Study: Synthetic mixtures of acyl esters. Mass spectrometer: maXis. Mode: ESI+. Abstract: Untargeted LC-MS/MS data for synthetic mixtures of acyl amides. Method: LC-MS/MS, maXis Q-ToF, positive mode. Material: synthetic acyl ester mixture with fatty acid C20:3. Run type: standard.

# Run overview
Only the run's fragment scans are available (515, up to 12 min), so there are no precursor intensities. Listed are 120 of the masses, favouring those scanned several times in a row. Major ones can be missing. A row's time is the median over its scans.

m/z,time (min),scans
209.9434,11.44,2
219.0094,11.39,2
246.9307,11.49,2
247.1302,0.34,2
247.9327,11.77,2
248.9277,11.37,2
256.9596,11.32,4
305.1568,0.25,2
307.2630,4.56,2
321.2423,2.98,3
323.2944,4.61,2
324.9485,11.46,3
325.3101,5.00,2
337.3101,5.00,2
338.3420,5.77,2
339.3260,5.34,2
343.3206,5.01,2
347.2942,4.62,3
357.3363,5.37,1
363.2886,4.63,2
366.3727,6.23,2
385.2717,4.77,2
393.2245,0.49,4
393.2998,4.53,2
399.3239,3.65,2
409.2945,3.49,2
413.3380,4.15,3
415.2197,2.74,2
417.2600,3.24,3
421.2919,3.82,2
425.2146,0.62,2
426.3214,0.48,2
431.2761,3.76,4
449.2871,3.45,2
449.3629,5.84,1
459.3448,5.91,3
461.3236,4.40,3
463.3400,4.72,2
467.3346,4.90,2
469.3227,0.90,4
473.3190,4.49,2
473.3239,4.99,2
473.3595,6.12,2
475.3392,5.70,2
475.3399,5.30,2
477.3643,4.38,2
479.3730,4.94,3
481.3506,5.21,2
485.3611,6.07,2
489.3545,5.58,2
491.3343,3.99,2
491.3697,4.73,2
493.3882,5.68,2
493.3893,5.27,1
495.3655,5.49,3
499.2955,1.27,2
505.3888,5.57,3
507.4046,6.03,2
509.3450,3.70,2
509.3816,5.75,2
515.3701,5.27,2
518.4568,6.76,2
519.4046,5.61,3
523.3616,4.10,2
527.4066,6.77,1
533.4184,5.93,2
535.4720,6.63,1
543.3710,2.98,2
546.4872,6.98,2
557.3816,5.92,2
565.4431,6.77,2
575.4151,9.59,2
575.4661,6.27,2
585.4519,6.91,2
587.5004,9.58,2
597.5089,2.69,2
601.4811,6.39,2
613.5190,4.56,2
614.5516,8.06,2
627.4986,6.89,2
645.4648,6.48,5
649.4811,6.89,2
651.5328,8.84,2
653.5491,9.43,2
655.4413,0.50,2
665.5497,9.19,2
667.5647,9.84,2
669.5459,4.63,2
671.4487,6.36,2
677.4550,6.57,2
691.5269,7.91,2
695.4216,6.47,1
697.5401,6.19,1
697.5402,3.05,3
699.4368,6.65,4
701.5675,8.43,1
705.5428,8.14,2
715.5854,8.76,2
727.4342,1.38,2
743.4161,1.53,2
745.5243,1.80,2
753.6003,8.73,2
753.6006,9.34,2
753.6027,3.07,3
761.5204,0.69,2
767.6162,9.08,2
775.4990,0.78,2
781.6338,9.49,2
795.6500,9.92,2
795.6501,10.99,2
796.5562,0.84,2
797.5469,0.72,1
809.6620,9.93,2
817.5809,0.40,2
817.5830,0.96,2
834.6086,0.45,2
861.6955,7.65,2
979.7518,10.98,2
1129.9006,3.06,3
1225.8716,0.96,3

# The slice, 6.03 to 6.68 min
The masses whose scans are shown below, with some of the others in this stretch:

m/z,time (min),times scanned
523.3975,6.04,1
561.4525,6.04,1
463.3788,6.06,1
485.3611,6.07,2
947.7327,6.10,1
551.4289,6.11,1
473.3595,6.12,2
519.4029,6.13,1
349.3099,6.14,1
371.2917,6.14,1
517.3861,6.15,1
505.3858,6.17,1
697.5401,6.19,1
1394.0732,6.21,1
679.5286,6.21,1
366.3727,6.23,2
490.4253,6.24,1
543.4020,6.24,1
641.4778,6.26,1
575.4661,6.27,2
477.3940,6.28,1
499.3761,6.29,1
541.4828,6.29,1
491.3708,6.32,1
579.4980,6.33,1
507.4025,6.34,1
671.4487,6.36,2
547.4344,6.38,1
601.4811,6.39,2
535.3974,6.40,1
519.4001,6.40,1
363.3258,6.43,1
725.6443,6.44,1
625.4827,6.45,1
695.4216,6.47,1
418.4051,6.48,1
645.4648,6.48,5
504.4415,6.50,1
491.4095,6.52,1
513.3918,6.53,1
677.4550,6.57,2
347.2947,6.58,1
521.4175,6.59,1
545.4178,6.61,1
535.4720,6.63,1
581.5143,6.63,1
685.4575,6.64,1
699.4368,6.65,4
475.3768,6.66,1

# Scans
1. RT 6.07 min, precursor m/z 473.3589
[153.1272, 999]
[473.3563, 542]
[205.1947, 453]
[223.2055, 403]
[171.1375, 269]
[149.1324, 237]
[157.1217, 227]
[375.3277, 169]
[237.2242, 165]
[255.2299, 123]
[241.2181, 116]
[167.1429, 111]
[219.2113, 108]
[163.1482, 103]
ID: Low-mass fragments fit 171.1375 C10H19O2+, 167.1429 C11H19O+, 153.1272 C10H17O+.

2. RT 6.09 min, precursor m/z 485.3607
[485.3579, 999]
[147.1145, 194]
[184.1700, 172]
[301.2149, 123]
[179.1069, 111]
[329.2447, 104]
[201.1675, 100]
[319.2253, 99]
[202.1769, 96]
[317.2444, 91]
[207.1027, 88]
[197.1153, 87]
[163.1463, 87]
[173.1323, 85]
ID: [M+Na]+ of C29H50O4; a weak lead is 3-[(8Z,11Z,14Z)-icosa-8,11,14-trienoyl]oxynonanoic acid, CCCCCC=CCC=CCC=CCCCCCCC(=O)OC(CCCCCC)CC(=O)O or something close to it. Another ion of the same compound would help confirm this.
Assigned peaks: m/z 173.1323 C13H17+ | m/z 179.1069 C11H15O2+ | m/z 197.1153 C9H18NaO3+ | m/z 301.2149 C20H29O2+ | m/z 317.2444 C19H34NaO2+ | m/z 319.2253 C20H31O3+ | m/z 329.2447 C20H34NaO2+ | m/z 485.3579 C29H50NaO4+ precursor

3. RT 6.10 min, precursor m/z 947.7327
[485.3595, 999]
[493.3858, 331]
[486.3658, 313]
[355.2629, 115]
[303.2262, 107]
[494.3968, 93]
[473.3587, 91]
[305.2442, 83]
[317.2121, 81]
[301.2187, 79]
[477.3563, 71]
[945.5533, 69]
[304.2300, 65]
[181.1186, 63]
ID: Appears at about the same time as scan 2, and the two masses fit one molecule, C29H50O4, as [M+Na]+ there and [2M+Na]+ here. [2M+Na]+ of C29H50O4; a weak lead is 3-[(8Z,11Z,14Z)-icosa-8,11,14-trienoyl]oxynonanoic acid, CCCCCC=CCC=CCC=CCCCCCCC(=O)OC(CCCCCC)CC(=O)O or something close to it. Likely class: Fatty Acyls. Another ion of the same compound would help confirm this.
Assigned peaks: m/z 305.2442 C18H34NaO2+ | m/z 355.2629 C24H35O2+ | m/z 473.3587 C28H50NaO4+ | m/z 477.3563 C29H49O5+

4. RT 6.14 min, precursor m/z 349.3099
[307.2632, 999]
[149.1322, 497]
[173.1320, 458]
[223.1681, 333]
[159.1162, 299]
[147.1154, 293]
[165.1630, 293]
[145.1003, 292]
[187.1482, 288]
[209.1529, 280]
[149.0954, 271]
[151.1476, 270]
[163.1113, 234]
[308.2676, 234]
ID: Best ion formula, uncertain: C23H41O2+.
Assigned peaks: m/z 149.0954 C10H13O+ | m/z 151.1476 C11H19+ | m/z 159.1162 C12H15+ | m/z 163.1113 C11H15O+ | m/z 165.1630 C12H21+ | m/z 173.1320 C13H17+ | m/z 187.1482 C14H19+ | m/z 209.1529 C13H21O2+ | m/z 223.1681 C14H23O2+ | m/z 307.2632 C20H35O2+

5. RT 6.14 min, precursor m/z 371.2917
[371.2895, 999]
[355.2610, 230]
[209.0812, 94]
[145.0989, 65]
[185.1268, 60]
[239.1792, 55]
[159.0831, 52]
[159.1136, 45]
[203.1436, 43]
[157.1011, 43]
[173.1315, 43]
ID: Low-mass fragments fit 173.1315 C13H17+, 157.1011 C12H13+.

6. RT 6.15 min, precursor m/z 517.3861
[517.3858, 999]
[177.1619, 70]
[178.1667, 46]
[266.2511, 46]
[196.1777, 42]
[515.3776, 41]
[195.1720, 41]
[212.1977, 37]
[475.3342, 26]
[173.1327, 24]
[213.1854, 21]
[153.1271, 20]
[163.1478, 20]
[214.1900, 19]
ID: Low-mass fragments fit 173.1327 C13H17+, 153.1271 C10H17O+.

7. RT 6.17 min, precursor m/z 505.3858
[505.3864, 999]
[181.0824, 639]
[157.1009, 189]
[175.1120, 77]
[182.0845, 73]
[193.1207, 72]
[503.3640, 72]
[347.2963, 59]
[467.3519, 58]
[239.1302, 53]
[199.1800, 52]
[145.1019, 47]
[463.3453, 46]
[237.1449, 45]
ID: Low-mass fragments fit 157.1009 C12H13+.

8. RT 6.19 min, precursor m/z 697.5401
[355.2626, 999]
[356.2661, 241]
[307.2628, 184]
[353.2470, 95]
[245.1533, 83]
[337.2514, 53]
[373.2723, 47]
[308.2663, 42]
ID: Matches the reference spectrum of *OC1CCC2(C)C(C1)CC(O)C1C2CC(O)C2(C)C(C(C)CCC(=O)O)CCC12 with * = one 20:3 acyl chain: C44H72O6, ion [M+H]+.
Assigned peaks: m/z 245.1533 C16H21O2+ | m/z 307.2628 C20H35O2+ | m/z 337.2514 C24H33O+ | m/z 353.2470 C24H33O2+ | m/z 355.2626 C24H35O2+ | m/z 373.2723 C24H37O3+

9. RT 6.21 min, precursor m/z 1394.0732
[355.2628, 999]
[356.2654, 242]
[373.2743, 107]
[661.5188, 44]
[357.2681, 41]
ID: Appears at about the same time as scan 8, and the two masses fit one molecule, C44H72O6, as [M+H]+ there and [2M+H]+ here. [2M+H]+ of C44H72O6; a weak lead is CCCCCC=CCC=CCC=CCCCCCCC(=O)OC1CCC2(C)C(C1)CC(O)C1C2CC(O)C2(C)C(C(C)CCC(=O)O)CCC12 or something close to it. Another ion of the same compound would help confirm this.
Assigned peaks: m/z 355.2628 C24H35O2+ | m/z 373.2743 C24H37O3+

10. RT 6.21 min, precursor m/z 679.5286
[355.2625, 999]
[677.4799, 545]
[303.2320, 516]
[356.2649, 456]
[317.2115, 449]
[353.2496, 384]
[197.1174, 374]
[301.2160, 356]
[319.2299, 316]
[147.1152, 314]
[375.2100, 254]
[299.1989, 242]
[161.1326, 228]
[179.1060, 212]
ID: Comes out with scan 9, and together they fit one molecule, C44H72O6, as [2M+H]+ there and [M+H-H2O]+ here. That would make the ion C44H71O5+.
Assigned peaks: m/z 179.1060 C11H15O2+ | m/z 197.1174 C11H17O3+ | m/z 299.1989 C20H27O2+ | m/z 301.2160 C20H29O2+ | m/z 303.2320 C20H31O2+ | m/z 317.2115 C20H29O3+ | m/z 355.2625 C24H35O2+

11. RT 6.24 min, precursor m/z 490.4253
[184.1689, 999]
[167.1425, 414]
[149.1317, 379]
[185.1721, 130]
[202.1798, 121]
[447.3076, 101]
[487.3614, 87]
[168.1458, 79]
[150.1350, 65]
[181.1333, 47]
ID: Best ion formula, uncertain: C31H56NO3+.
Assigned peaks: m/z 167.1425 C11H19O+ | m/z 184.1689 C11H22NO+ | m/z 202.1798 C11H24NO2+

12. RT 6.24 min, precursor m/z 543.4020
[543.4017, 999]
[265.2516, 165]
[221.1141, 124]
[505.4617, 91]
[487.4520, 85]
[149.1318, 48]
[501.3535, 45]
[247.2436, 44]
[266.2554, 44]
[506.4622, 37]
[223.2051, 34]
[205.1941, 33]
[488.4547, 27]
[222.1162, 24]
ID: Precursor loses C3H6 to 501.3535.

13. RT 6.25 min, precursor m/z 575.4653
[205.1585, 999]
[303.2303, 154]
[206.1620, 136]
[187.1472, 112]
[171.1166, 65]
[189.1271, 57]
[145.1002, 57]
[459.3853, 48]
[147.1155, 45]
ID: C34H64NaO5+; most likely C34H64O5 as [M+Na]+. No structure assigned. Another ion of the same compound would help confirm this.
Assigned peaks: m/z 171.1166 C13H15+ | m/z 187.1472 C14H19+ | m/z 189.1271 C13H17O+ | m/z 205.1585 C14H21O+ | m/z 303.2303 C20H31O2+

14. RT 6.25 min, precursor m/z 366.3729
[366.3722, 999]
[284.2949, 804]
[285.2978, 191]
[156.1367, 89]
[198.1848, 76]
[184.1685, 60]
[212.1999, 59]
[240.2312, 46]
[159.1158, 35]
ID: C24H48NO+; most likely C24H47NO as [M+H]+. No structure assigned.
Assigned peaks: m/z 184.1685 C11H22NO+ | m/z 198.1848 C12H24NO+ | m/z 212.1999 C13H26NO+ | m/z 240.2312 C15H30NO+ | m/z 284.2949 C18H38NO+ | m/z 366.3722 C24H48NO+ precursor

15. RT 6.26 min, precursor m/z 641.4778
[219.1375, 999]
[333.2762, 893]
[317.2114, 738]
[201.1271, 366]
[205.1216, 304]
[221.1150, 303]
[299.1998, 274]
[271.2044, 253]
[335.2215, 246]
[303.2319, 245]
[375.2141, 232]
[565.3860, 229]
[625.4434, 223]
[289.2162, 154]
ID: The ion is C40H65O6+.
Assigned peaks: m/z 201.1271 C14H17O+ | m/z 205.1216 C13H17O2+ | m/z 219.1375 C14H19O2+ | m/z 271.2044 C19H27O+ | m/z 289.2162 C19H29O2+ | m/z 299.1998 C20H27O2+ | m/z 303.2319 C20H31O2+ | m/z 317.2114 C20H29O3+ | m/z 335.2215 C20H31O4+ | m/z 625.4434 C39H61O6+

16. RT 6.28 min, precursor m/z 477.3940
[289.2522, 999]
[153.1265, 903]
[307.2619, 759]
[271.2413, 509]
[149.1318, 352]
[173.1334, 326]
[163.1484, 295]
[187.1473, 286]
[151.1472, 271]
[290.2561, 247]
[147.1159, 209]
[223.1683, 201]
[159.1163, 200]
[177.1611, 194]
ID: C30H52O4, seen as [M+H]+: FA 20:3 ester of 3-hydroxydecanoic acid.
Assigned peaks: m/z 151.1472 C11H19+ | m/z 153.1265 C10H17O+ | m/z 159.1163 C12H15+ | m/z 187.1473 C14H19+ | m/z 223.1683 C14H23O2+ | m/z 271.2413 C20H31+ | m/z 289.2522 C20H33O+ | m/z 307.2619 C20H35O2+

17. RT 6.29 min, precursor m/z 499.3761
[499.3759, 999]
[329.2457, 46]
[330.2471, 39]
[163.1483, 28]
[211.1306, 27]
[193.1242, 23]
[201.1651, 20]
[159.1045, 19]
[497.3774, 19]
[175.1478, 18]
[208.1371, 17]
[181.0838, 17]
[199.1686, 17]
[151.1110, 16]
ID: Elutes with scan 16, and together they fit one molecule, C30H52O4, as [M+H]+ there and [M+Na]+ here. The ion is then C30H52NaO4+.
Assigned peaks: m/z 175.1478 C13H19+ | m/z 181.0838 C8H14NaO3+ | m/z 199.1686 C12H23O2+ | m/z 211.1306 C10H20NaO3+ | m/z 499.3759 C30H52NaO4+ precursor

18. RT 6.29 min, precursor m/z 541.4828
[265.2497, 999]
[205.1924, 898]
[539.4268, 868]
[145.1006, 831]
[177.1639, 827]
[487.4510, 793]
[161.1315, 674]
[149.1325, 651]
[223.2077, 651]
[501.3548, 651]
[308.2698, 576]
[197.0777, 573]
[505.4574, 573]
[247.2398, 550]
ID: Best ion formula, uncertain: C33H65O5+. Much of the strong signal is not assigned to this ion.

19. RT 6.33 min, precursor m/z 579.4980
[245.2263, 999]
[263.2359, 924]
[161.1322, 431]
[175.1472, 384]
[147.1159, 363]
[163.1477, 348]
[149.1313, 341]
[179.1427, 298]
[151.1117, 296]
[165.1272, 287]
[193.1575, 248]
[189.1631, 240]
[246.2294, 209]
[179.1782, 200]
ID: [M+H]+ of C36H66O5; a weak lead is CCCCCCC(O)CC=CCCCCCCCC(=O)OC(CC=CCCCCCCCC(=O)O)CCCCCC or something close to it.
Structure candidates for C36H66O5 [M+H]+, most likely first: CCCCCCC(O)CC=CCCCCCCCC(=O)OC(CC=CCCCCCCCC(=O)O)CCCCCC 10% | CCCCCCC(CC=CCCCCCCCC(=O)O)OC(CC=CCCCCCCCC(=O)O)CCCCCC 7% | CCCCCC=CCC(CCCCCCCCC(=O)O)OC(CC=CCCCCC)CCCCCCCCC(=O)O 5% | 10-[(Z)-10-hydroxyoctadec-12-enoyl]oxyoctadec-12-enoic acid, CCCCCC=CCC(O)CCCCCCCCC(=O)OC(CC=CCCCCC)CCCCCCCCC(=O)O 4% | CCCCCC=CCCC(CCCCCCCC(=O)O)OC(CCC=CCCCCC)CCCCCCCC(=O)O 3% | not listed 71%
Assigned peaks: m/z 165.1272 C11H17O+ | m/z 175.1472 C13H19+ | m/z 179.1427 C12H19O+ | m/z 179.1782 C13H23+ | m/z 189.1631 C14H21+ | m/z 193.1575 C13H21O+ | m/z 245.2263 C18H29+ | m/z 263.2359 C18H31O+

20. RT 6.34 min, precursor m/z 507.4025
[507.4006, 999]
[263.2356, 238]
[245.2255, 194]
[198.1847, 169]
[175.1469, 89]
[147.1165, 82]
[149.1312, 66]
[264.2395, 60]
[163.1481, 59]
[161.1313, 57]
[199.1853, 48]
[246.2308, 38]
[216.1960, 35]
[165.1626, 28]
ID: Not annotated.

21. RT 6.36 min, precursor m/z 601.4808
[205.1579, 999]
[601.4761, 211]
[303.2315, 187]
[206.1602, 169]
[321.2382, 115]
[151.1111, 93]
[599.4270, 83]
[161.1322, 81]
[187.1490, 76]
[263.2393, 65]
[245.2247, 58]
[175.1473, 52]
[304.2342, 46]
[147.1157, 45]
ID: Appears at about the same time as scan 19, and the two masses fit one molecule, C36H66O5, as [M+H]+ there and [M+Na]+ here. From this scan alone: Best ion formula, uncertain: C38H65O5+. This scan alone may not settle the call.
Assigned peaks: m/z 175.1473 C13H19+ | m/z 205.1579 C14H21O+ | m/z 303.2315 C20H31O2+ | m/z 601.4761 C38H65O5+ precursor

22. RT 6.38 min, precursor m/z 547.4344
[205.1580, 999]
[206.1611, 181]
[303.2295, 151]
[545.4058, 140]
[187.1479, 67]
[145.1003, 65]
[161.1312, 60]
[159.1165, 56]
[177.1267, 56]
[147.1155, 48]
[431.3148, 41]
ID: Best ion formula, uncertain: C34H59O5+.
Assigned peaks: m/z 159.1165 C12H15+ | m/z 177.1267 C12H17O+ | m/z 187.1479 C14H19+ | m/z 205.1580 C14H21O+ | m/z 431.3148 C27H43O4+

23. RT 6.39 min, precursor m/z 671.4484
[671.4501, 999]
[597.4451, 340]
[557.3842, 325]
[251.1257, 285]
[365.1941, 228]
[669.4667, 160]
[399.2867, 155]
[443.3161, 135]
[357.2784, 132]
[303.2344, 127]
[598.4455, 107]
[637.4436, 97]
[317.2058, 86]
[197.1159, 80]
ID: Precursor loses C2H2O3 to 597.4451.

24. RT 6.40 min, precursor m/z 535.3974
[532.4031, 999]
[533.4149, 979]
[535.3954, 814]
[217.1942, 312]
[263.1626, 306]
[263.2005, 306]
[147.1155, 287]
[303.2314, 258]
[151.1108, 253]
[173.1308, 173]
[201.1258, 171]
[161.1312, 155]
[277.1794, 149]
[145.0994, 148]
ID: Best ion formula, uncertain: C30H56NaO6+. This scan alone may not settle the call.

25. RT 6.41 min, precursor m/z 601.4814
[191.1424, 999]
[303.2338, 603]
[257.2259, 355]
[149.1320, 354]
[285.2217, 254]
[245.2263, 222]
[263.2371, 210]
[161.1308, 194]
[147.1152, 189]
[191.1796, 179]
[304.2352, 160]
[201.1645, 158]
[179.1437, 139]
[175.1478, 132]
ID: Comes out with scan 19, and the two masses fit one molecule, C36H66O5, as [M+H]+ there and [M+Na]+ here. Without that clue: The ion is C38H65O5+.
Assigned peaks: m/z 175.1478 C13H19+ | m/z 179.1437 C12H19O+ | m/z 191.1424 C13H19O+ | m/z 191.1796 C14H23+ | m/z 245.2263 C18H29+ | m/z 257.2259 C19H29+ | m/z 263.2371 C18H31O+ | m/z 285.2217 C20H29O+

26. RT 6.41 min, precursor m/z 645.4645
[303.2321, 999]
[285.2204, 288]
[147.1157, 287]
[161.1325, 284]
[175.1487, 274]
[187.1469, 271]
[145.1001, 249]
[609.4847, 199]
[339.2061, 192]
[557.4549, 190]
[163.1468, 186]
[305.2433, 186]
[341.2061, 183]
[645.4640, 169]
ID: Unassigned.

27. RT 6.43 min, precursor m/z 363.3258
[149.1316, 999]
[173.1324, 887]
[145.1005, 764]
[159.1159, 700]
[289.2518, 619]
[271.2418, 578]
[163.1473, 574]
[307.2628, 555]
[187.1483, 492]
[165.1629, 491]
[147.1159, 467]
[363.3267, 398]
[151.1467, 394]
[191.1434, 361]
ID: Best ion formula, uncertain: C24H43O2+.
Assigned peaks: m/z 159.1159 C12H15+ | m/z 165.1629 C12H21+ | m/z 173.1324 C13H17+ | m/z 187.1483 C14H19+ | m/z 191.1434 C13H19O+ | m/z 289.2518 C20H33O+ | m/z 307.2628 C20H35O2+ | m/z 363.3267 C24H43O2+ precursor

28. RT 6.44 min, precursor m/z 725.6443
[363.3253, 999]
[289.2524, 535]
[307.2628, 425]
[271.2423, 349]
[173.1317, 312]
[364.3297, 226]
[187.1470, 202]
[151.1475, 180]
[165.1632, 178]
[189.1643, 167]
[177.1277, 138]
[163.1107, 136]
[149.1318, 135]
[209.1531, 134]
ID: Best ion formula, uncertain: C48H85O4+.
Assigned peaks: m/z 151.1475 C11H19+ | m/z 163.1107 C11H15O+ | m/z 165.1632 C12H21+ | m/z 173.1317 C13H17+ | m/z 177.1277 C12H17O+ | m/z 187.1470 C14H19+ | m/z 189.1643 C14H21+ | m/z 209.1531 C13H21O2+ | m/z 271.2423 C20H31+ | m/z 289.2524 C20H33O+ | m/z 307.2628 C20H35O2+ | m/z 363.3253 C24H43O2+

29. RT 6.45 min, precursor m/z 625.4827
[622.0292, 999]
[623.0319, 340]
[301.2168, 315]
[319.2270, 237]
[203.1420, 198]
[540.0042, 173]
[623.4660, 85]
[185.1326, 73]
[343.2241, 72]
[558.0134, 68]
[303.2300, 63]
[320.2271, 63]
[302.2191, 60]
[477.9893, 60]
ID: Best ion formula, uncertain: C40H65O5+. Much of the strong signal is not assigned to this ion.

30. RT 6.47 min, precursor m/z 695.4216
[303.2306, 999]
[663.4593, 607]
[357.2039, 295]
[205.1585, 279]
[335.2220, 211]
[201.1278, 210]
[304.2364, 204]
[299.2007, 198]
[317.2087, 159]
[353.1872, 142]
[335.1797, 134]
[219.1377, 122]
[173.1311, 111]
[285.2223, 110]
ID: Unknown.

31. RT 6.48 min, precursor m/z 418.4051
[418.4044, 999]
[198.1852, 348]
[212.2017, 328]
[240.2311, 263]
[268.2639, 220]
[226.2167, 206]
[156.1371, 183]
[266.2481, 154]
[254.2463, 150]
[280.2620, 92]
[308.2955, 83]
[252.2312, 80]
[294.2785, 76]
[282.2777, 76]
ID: Best ion formula, uncertain: C28H52NO+.
Assigned peaks: m/z 156.1371 C9H18NO+ | m/z 198.1852 C12H24NO+ | m/z 226.2167 C14H28NO+ | m/z 240.2311 C15H30NO+ | m/z 252.2312 C16H30NO+ | m/z 254.2463 C16H32NO+ | m/z 266.2481 C17H32NO+ | m/z 268.2639 C17H34NO+ | m/z 280.2620 C18H34NO+ | m/z 282.2777 C18H36NO+ | m/z 294.2785 C19H36NO+ | m/z 308.2955 C20H38NO+ | m/z 418.4044 C28H52NO+ precursor

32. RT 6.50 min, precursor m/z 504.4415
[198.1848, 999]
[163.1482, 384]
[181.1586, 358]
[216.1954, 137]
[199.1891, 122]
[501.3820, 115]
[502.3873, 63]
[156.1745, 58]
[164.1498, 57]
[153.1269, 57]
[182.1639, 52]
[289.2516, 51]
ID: Best ion formula, uncertain: C32H58NO3+.
Assigned peaks: m/z 153.1269 C10H17O+ | m/z 156.1745 C10H22N+ | m/z 181.1586 C12H21O+ | m/z 198.1848 C12H24NO+ | m/z 216.1954 C12H26NO2+ | m/z 289.2516 C20H33O+

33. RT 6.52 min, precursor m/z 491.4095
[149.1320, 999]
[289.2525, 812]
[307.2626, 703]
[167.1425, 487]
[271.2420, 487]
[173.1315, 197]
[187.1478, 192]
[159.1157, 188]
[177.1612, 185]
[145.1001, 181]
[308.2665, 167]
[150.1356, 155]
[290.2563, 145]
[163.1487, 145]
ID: [M+H]+ of *OC(CCCCCCCC)CC(=O)O with * = one 20:3 acyl chain, C31H54O4; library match, given at the level the spectrum supports.
Assigned peaks: m/z 159.1157 C12H15+ | m/z 167.1425 C11H19O+ | m/z 173.1315 C13H17+ | m/z 187.1478 C14H19+ | m/z 271.2420 C20H31+ | m/z 289.2525 C20H33O+ | m/z 307.2626 C20H35O2+

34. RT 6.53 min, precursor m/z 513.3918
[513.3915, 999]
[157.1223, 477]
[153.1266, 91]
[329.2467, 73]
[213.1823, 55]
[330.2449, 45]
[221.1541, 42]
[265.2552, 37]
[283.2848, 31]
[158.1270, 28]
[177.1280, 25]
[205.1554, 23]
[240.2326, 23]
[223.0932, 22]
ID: Elutes with scan 33, and the two masses fit one molecule, C31H54O4, as [M+H]+ there and [M+Na]+ here. [M+Na]+ of C31H54O4; a weak lead is 3-[(8Z,11Z,14Z)-icosa-8,11,14-trienoyl]oxyundecanoic acid, CCCCCC=CCC=CCC=CCCCCCCC(=O)OC(CCCCCCCC)CC(=O)O or something close to it. Likely class: Fatty Acyls. Another ion of the same compound would help confirm this.
Assigned peaks: m/z 153.1266 C10H17O+ | m/z 157.1223 C9H17O2+ | m/z 177.1280 C12H17O+ | m/z 205.1554 C12H22NaO+ | m/z 221.1541 C14H21O2+ | m/z 223.0932 C10H16NaO4+ | m/z 329.2467 C22H33O2+ | m/z 513.3915 C31H54NaO4+ precursor

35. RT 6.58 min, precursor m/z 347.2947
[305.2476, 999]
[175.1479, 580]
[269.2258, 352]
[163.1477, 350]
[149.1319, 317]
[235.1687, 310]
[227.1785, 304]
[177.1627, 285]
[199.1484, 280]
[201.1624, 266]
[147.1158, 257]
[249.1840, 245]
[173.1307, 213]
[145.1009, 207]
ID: Probably FA 20:4 ester of isopropanol, C23H38O2, as [M+H]+.
Assigned peaks: m/z 175.1479 C13H19+ | m/z 177.1627 C13H21+ | m/z 201.1624 C15H21+ | m/z 235.1687 C15H23O2+ | m/z 249.1840 C16H25O2+ | m/z 269.2258 C20H29+ | m/z 305.2476 C20H33O2+

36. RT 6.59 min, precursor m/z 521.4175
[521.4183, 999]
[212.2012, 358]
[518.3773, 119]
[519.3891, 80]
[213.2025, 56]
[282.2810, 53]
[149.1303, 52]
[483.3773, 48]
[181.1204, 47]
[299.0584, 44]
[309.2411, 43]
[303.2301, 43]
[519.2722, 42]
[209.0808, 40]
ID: Best ion formula, uncertain: C30H58NaO5+. Another ion of the same compound would help confirm this.

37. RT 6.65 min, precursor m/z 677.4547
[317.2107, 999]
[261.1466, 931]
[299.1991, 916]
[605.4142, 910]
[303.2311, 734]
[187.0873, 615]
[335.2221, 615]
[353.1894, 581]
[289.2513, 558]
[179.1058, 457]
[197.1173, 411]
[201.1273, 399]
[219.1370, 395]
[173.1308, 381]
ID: No confident match or formula.

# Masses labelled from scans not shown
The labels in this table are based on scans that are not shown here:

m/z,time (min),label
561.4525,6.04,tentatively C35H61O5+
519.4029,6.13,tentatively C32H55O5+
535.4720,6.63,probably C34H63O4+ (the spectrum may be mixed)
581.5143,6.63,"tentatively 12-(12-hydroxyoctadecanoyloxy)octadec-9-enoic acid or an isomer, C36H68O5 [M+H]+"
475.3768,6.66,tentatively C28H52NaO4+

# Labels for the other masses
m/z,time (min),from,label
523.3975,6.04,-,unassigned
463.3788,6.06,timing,probably [M+H]+ of the molecule that gives 485.3611 (C29H50O4)
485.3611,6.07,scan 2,"tentatively 3-[(8Z,11Z,14Z)-icosa-8,11,14-trienoyl]oxynonanoic acid or an isomer, C29H50O4 [M+Na]+"
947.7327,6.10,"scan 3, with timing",probably [2M+Na]+ of the molecule that gives 485.3611 (C29H50O4)
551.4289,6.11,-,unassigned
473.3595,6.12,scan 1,unassigned
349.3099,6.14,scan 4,tentatively C23H41O2+
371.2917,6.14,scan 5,unassigned
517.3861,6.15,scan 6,unassigned
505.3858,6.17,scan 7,unassigned
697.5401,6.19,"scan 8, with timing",probably [M+H]+ of the molecule that gives 1394.0732 (C44H72O6)
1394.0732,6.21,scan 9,"tentatively CCCCCC=CCC=CCC=CCCCCCCC(=O)OC1CCC2(C)C(C1)CC(O)C1C2CC(O)C2(C)C(C(C)CCC(=O)O)CCC12 or an isomer, C44H72O6 [2M+H]+"
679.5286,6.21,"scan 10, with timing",probably [M+H-H2O]+ of the molecule that gives 1394.0732 (C44H72O6)
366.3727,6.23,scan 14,probably C24H47NO [M+H]+
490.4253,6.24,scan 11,tentatively C31H56NO3+
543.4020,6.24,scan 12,unassigned
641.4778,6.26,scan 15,C40H65O6+
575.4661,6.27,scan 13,probably C34H64O5 [M+Na]+
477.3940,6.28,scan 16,"putatively FA 20:3 ester of 3-hydroxydecanoic acid, C30H52O4 [M+H]+"
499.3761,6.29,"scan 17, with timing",probably [M+Na]+ of the molecule that gives 477.3940 (putatively FA 20:3 ester of 3-hydroxydecanoic acid)
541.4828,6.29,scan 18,tentatively C33H65O5+ (the spectrum may be mixed)
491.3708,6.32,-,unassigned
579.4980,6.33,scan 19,"tentatively CCCCCCC(O)CC=CCCCCCCCC(=O)OC(CC=CCCCCCCCC(=O)O)CCCCCC or an isomer, C36H66O5 [M+H]+"
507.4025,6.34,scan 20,unassigned
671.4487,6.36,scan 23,unassigned
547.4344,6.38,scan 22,tentatively C34H59O5+
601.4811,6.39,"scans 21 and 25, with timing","tentatively C38H65O5+, though it may just be [M+Na]+ of the molecule that gives 579.4980 (C36H66O5)"
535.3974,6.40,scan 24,tentatively C30H56NaO6+
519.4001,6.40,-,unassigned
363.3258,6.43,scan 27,tentatively C24H43O2+
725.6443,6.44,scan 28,tentatively C48H85O4+
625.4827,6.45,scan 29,tentatively C40H65O5+ (the spectrum may be mixed)
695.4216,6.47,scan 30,unassigned
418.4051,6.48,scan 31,tentatively C28H52NO+
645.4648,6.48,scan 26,unassigned
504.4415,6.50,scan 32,tentatively C32H58NO3+
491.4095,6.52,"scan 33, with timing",probably [M+H]+ of the molecule that gives 513.3918 (C31H54O4)
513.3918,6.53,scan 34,"tentatively 3-[(8Z,11Z,14Z)-icosa-8,11,14-trienoyl]oxyundecanoic acid or an isomer, C31H54O4 [M+Na]+"
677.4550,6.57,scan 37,unassigned
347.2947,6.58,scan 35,"likely FA 20:4 ester of isopropanol, C23H38O2 [M+H]+"
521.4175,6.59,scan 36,tentatively C30H58NaO5+
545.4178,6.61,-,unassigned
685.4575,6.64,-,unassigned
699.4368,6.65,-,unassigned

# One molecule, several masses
- At 6.07 min, 3 masses probably come from one molecule, tentatively 3-[(8Z,11Z,14Z)-icosa-8,11,14-trienoyl]oxynonanoic acid or an isomer (C29H50O4): 485.3611 [M+Na]+, 463.3788 [M+H]+ and 947.7327 [2M+Na]+.
- At 6.21 min, 3 masses probably come from one molecule, tentatively CCCCCC=CCC=CCC=CCCCCCCC(=O)OC1CCC2(C)C(C1)CC(O)C1C2CC(O)C2(C)C(C(C)CCC(=O)O)CCC12 or an isomer (C44H72O6): 1394.0732 [2M+H]+, 697.5401 [M+H]+ and 679.5286 [M+H-H2O]+.
- At 6.28 min, 2 masses probably come from one molecule, putatively FA 20:3 ester of 3-hydroxydecanoic acid (C30H52O4): 477.3940 [M+H]+ and 499.3761 [M+Na]+.
- At 6.53 min, 2 masses probably come from one molecule, tentatively 3-[(8Z,11Z,14Z)-icosa-8,11,14-trienoyl]oxyundecanoic acid or an isomer (C31H54O4): 513.3918 [M+Na]+ and 491.4095 [M+H]+.